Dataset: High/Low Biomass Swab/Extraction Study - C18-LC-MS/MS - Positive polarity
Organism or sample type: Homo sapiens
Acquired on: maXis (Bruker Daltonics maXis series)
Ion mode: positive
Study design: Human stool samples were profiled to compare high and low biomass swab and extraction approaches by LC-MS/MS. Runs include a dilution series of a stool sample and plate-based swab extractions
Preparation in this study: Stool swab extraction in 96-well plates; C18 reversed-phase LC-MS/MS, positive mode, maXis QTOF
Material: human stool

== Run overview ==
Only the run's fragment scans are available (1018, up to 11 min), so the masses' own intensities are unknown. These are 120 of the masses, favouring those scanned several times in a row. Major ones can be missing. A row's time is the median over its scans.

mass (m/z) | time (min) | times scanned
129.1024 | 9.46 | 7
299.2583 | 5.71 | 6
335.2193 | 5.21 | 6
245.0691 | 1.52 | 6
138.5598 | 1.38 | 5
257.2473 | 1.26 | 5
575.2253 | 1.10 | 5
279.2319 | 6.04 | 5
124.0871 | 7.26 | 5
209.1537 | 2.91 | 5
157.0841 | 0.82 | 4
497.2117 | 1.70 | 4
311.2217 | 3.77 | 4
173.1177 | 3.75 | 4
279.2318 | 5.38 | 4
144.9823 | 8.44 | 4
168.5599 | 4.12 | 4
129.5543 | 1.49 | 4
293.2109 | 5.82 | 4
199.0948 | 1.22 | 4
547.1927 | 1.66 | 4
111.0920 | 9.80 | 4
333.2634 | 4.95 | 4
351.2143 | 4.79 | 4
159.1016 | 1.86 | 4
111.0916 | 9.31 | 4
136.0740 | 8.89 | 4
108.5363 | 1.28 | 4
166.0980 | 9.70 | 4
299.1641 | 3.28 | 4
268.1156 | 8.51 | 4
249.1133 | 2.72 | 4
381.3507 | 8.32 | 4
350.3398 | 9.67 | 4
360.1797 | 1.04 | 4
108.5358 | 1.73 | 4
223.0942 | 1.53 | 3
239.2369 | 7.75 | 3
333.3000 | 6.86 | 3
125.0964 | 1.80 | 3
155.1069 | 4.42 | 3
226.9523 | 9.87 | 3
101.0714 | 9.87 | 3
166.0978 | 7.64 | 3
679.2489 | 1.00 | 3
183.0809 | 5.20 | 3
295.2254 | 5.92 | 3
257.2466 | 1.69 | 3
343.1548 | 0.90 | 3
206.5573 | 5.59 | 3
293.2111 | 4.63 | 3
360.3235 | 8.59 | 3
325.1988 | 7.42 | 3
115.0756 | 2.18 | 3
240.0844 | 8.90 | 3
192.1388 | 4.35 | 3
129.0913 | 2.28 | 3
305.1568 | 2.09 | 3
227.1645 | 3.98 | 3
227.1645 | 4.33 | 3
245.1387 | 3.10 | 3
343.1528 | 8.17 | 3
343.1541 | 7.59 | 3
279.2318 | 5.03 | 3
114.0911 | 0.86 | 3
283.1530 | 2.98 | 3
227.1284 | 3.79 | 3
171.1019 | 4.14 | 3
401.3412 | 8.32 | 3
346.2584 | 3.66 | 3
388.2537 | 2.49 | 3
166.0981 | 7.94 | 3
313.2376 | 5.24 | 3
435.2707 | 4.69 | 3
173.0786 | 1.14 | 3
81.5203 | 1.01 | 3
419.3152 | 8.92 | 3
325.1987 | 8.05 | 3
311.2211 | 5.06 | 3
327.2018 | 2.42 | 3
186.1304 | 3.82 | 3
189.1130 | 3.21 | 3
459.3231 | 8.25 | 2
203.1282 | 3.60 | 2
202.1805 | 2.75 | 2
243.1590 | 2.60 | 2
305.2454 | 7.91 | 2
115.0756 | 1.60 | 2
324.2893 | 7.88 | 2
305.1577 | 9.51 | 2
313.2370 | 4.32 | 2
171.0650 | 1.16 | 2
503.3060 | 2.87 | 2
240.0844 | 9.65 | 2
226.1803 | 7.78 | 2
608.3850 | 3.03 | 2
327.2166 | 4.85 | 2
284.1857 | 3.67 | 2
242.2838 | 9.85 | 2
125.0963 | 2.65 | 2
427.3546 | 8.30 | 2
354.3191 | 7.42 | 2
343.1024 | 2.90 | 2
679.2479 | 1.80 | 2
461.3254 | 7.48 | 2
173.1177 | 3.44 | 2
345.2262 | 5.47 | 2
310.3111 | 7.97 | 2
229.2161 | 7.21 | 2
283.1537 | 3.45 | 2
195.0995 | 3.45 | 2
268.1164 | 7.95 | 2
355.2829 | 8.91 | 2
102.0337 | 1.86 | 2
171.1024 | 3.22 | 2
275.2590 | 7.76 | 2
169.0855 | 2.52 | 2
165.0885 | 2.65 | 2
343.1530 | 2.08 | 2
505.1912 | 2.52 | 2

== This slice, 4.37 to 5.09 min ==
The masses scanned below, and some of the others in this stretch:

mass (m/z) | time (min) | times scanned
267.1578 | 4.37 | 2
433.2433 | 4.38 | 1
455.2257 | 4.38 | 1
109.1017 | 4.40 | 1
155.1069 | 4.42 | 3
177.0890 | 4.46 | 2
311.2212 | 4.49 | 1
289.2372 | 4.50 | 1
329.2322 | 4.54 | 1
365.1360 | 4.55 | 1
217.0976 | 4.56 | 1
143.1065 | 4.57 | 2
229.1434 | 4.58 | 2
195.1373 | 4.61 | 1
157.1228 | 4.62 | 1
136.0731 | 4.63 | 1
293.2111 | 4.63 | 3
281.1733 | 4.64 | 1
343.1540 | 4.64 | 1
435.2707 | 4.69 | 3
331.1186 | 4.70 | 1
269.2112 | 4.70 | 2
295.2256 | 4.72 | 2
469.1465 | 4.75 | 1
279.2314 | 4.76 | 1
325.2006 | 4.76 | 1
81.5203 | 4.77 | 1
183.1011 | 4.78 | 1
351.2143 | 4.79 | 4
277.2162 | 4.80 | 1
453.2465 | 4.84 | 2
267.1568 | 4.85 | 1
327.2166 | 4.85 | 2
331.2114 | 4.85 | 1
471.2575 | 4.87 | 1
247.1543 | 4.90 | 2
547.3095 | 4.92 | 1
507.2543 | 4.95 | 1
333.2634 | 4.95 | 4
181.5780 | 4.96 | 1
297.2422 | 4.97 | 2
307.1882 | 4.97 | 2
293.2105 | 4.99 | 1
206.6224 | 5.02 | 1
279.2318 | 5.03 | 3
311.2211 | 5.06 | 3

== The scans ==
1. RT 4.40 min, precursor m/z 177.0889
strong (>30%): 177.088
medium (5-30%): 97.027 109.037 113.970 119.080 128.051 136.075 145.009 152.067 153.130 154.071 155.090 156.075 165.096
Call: Best ion formula, uncertain: C9H14NaO2+. This ion alone may not settle the call. Some main peaks are unassigned, so the spectrum may be mixed.

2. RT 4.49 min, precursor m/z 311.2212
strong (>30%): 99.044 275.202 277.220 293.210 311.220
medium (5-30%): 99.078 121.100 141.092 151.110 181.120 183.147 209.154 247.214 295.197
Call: Best ion formula, uncertain: C18H31O4+.

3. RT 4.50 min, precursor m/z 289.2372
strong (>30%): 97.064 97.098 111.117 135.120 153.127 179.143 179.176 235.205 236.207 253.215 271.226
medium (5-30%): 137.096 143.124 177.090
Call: Best ion formula, uncertain: C16H33O4+. Some main peaks are unassigned, so the spectrum may be mixed.

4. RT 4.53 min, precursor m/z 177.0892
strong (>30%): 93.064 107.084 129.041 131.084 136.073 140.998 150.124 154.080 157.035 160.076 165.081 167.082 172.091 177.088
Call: Best ion formula, uncertain: C9H14NaO2+. This ion alone may not settle the call. Some main peaks are unassigned, so the spectrum may be mixed.

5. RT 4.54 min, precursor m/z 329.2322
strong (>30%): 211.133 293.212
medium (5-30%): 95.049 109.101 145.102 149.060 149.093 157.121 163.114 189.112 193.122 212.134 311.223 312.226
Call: Ion C18H33O5+, likely [M+H]+ of C18H32O5; structure open.
Assigned peaks: 311.223 C18H31O4+ loss of H2O; 293.212 C18H29O3+ loss of 2 H2O; 211.133 C12H19O3+; 189.112 C9H17O4+; 149.060 C9H9O2+; 145.102 C11H13+; 109.101 C8H13+; 95.049 C6H7O+

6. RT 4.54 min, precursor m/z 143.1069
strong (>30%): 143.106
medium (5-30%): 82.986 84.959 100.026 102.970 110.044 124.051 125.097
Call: The ion is C8H15O2+.

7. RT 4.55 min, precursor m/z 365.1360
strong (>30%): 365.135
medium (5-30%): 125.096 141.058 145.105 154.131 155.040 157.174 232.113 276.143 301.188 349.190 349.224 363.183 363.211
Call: Best ion formula, uncertain: C20H22NaO5+. This ion alone may not settle the call. Some main peaks are unassigned, so the spectrum may be mixed.

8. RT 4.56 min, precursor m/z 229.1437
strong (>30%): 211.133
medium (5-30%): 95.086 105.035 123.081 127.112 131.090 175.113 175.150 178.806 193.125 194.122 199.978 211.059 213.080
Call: Best ion formula, uncertain: C12H21O4+. Some main peaks are unassigned, so the spectrum may be mixed.

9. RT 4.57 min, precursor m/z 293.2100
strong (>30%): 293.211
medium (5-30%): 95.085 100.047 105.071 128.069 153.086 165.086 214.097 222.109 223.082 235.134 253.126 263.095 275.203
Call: Best ion formula, uncertain: C18H29O3+. This scan alone may not settle the call. Some main peaks are unassigned, so the spectrum may be mixed.

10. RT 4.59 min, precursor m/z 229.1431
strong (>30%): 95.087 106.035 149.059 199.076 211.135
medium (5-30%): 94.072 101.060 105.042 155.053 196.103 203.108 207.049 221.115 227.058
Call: Best ion formula, uncertain: C12H21O4+. Some main peaks are unassigned, so the spectrum may be mixed.

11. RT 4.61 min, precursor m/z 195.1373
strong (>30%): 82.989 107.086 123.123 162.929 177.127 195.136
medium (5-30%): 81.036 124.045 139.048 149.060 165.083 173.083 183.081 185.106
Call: The ion is C12H19O2+. This scan alone may not settle the call. Some main peaks are unassigned, so the spectrum may be mixed.

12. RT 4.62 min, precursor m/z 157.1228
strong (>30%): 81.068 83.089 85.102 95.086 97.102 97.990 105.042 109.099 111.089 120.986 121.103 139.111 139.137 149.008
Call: The ion is C9H17O2+.

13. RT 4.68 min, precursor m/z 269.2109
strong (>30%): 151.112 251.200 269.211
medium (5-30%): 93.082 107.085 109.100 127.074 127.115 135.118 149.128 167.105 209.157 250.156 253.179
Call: Best ion formula, uncertain: C16H29O3+. Some main peaks are unassigned, so the spectrum may be mixed.

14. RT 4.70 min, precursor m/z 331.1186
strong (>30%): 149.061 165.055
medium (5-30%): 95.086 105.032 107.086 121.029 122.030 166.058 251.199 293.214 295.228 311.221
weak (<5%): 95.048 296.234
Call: Best ion formula, uncertain: C18H19O6+. This scan alone may not settle the call.
Assigned peaks: 165.055 C9H9O3+; 149.061 C9H9O2+; 121.029 C7H5O2+; 107.086 C8H11+; 105.032 C7H5O+; 95.086 C7H11+; 95.048 C6H7O+

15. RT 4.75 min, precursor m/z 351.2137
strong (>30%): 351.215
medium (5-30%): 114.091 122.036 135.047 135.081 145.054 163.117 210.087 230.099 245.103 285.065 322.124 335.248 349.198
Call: Best ion formula, uncertain: C18H32NaO5+. This ion alone may not settle the call. Some main peaks are unassigned, so the spectrum may be mixed.

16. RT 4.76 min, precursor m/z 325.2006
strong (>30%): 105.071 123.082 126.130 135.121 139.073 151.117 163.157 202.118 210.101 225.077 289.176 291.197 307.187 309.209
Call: Best ion formula, uncertain: C18H29O5+. Some main peaks are unassigned, so the spectrum may be mixed.

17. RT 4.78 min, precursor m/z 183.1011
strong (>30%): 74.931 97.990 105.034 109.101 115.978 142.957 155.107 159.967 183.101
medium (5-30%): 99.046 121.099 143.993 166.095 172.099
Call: Best ion formula, uncertain: C10H15O3+. Some main peaks are unassigned, so the spectrum may be mixed.

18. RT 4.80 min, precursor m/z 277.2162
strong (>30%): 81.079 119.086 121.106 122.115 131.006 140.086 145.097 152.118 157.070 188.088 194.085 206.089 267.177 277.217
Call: Best ion formula, uncertain: C18H29O2+. Some main peaks are unassigned, so the spectrum may be mixed.

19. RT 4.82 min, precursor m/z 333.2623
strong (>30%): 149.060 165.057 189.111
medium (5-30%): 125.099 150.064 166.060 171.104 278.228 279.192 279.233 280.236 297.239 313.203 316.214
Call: Best ion formula, uncertain: C18H37O5+. The call may need more than this one scan. Some main peaks are unassigned, so the spectrum may be mixed.

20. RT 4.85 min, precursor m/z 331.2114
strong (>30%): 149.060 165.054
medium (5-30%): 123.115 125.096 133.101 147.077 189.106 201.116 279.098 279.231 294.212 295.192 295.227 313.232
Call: Best ion formula, uncertain: C17H31O6+. This scan alone may not settle the call. Some main peaks are unassigned, so the spectrum may be mixed.

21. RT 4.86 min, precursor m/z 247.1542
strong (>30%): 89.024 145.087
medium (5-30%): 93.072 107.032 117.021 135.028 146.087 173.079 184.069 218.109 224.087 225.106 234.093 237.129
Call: Ion C12H23O5+, likely [M+H]+ of C12H22O5; structure open.
Assigned peaks: 173.079 C8H13O4+ loss of C4H10O; 145.087 C7H13O3+; 135.028 C4H7O5+; 89.024 C3H5O3+
Candidates for C12H22O5 [M+H]+, with the chance of each: butyl 2-(2-butoxy-2-oxoethoxy)acetate, CCCCOC(=O)COCC(=O)OCCCC: 0.20; dibutyl (s)-malate, CCCCOC(=O)CC(O)C(=O)OCCCC: 0.11; dibutan-2-yl 2-hydroxybutanedioate, CCC(C)OC(=O)CC(O)C(=O)OC(C)CC: 0.03; other: 0.66

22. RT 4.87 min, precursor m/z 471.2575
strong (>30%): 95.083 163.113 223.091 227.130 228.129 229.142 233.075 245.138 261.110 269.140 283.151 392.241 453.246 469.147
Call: Losses from the precursor: H2O to 453.246.

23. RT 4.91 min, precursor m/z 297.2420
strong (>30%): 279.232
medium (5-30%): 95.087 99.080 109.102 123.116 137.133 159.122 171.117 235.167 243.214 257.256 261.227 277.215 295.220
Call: The ion is C18H33O3+.
Assigned peaks: 279.232 C18H31O2+ loss of H2O; 235.167 C15H23O2+; 137.133 C10H17+; 123.116 C9H15+; 109.102 C8H13+; 99.080 C6H11O+; 95.087 C7H11+

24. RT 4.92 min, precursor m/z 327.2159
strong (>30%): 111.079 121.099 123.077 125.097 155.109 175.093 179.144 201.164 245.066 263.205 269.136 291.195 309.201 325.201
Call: Best ion formula, uncertain: C18H31O5+. Some main peaks are unassigned, so the spectrum may be mixed.

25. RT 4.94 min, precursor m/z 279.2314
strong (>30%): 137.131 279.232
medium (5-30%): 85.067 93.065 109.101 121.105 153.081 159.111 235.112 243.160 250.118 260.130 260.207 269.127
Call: Best ion formula, uncertain: C18H31O2+.

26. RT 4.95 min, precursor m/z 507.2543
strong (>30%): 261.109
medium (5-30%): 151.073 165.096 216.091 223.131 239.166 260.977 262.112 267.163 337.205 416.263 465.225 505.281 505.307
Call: Unknown.

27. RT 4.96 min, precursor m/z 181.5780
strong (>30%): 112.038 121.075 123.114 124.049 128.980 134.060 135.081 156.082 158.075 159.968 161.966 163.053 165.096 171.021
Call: Unassigned.

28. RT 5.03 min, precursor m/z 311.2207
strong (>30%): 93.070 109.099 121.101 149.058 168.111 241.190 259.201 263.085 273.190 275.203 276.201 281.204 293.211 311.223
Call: Best ion formula, uncertain: C18H31O4+. Some main peaks are unassigned, so the spectrum may be mixed.

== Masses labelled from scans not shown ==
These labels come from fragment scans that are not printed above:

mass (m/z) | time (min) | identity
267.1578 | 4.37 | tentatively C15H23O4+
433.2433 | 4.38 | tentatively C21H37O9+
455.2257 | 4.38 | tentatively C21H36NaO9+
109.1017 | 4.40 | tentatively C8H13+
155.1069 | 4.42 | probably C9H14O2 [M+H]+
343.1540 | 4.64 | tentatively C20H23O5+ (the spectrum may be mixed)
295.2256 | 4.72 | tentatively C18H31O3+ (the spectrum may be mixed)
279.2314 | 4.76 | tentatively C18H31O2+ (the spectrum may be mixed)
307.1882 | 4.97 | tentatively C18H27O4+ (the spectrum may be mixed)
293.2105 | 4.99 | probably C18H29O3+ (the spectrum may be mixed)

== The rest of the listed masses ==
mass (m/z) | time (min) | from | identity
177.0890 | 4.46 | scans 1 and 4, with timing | probably [M+Na]+ of the molecule that gives 155.1069 (C9H14O2)
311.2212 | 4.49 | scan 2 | tentatively C18H31O4+
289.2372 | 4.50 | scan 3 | tentatively C16H33O4+ (the spectrum may be mixed)
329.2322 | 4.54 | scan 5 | probably C18H32O5 [M+H]+
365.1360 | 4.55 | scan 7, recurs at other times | tentatively C20H22NaO5+ (the spectrum may be mixed) (perhaps background, or a peak's tail)
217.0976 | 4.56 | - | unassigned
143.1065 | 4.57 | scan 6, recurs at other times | probably C8H15O2+ (perhaps background, or a peak's tail)
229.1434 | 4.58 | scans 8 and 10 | tentatively C12H21O4+ (the spectrum may be mixed)
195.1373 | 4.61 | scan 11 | probably C12H19O2+ (the spectrum may be mixed)
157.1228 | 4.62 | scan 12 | probably C9H17O2+
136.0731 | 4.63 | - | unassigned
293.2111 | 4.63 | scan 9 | tentatively C18H29O3+ (the spectrum may be mixed)
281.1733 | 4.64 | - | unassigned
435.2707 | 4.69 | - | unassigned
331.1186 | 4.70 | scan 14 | tentatively C18H19O6+
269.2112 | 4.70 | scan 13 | tentatively C16H29O3+ (the spectrum may be mixed)
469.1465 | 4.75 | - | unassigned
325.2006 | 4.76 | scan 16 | tentatively C18H29O5+ (the spectrum may be mixed)
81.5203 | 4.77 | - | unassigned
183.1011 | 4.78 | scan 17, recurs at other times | tentatively C10H15O3+ (the spectrum may be mixed) (perhaps background, or a peak's tail)
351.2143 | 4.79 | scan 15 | tentatively C18H32NaO5+ (the spectrum may be mixed)
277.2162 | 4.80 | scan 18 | tentatively C18H29O2+ (the spectrum may be mixed)
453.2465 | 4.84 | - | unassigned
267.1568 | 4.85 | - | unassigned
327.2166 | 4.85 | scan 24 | tentatively C18H31O5+ (the spectrum may be mixed)
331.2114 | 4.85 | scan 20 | tentatively C17H31O6+ (the spectrum may be mixed)
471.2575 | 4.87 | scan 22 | unassigned
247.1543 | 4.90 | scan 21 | probably C12H22O5 [M+H]+
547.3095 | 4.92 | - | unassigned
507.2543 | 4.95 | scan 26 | unassigned
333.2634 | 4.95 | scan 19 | tentatively C18H37O5+ (the spectrum may be mixed)
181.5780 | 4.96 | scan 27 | unassigned
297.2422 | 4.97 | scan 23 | C18H33O3+
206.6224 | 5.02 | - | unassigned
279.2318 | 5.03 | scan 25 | tentatively C18H31O2+
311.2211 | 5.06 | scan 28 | tentatively C18H31O4+ (the spectrum may be mixed)

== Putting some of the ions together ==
- At 4.42 min, 2 masses probably come from one molecule, C9H14O2: 155.1069 [M+H]+ and 177.0890 [M+Na]+.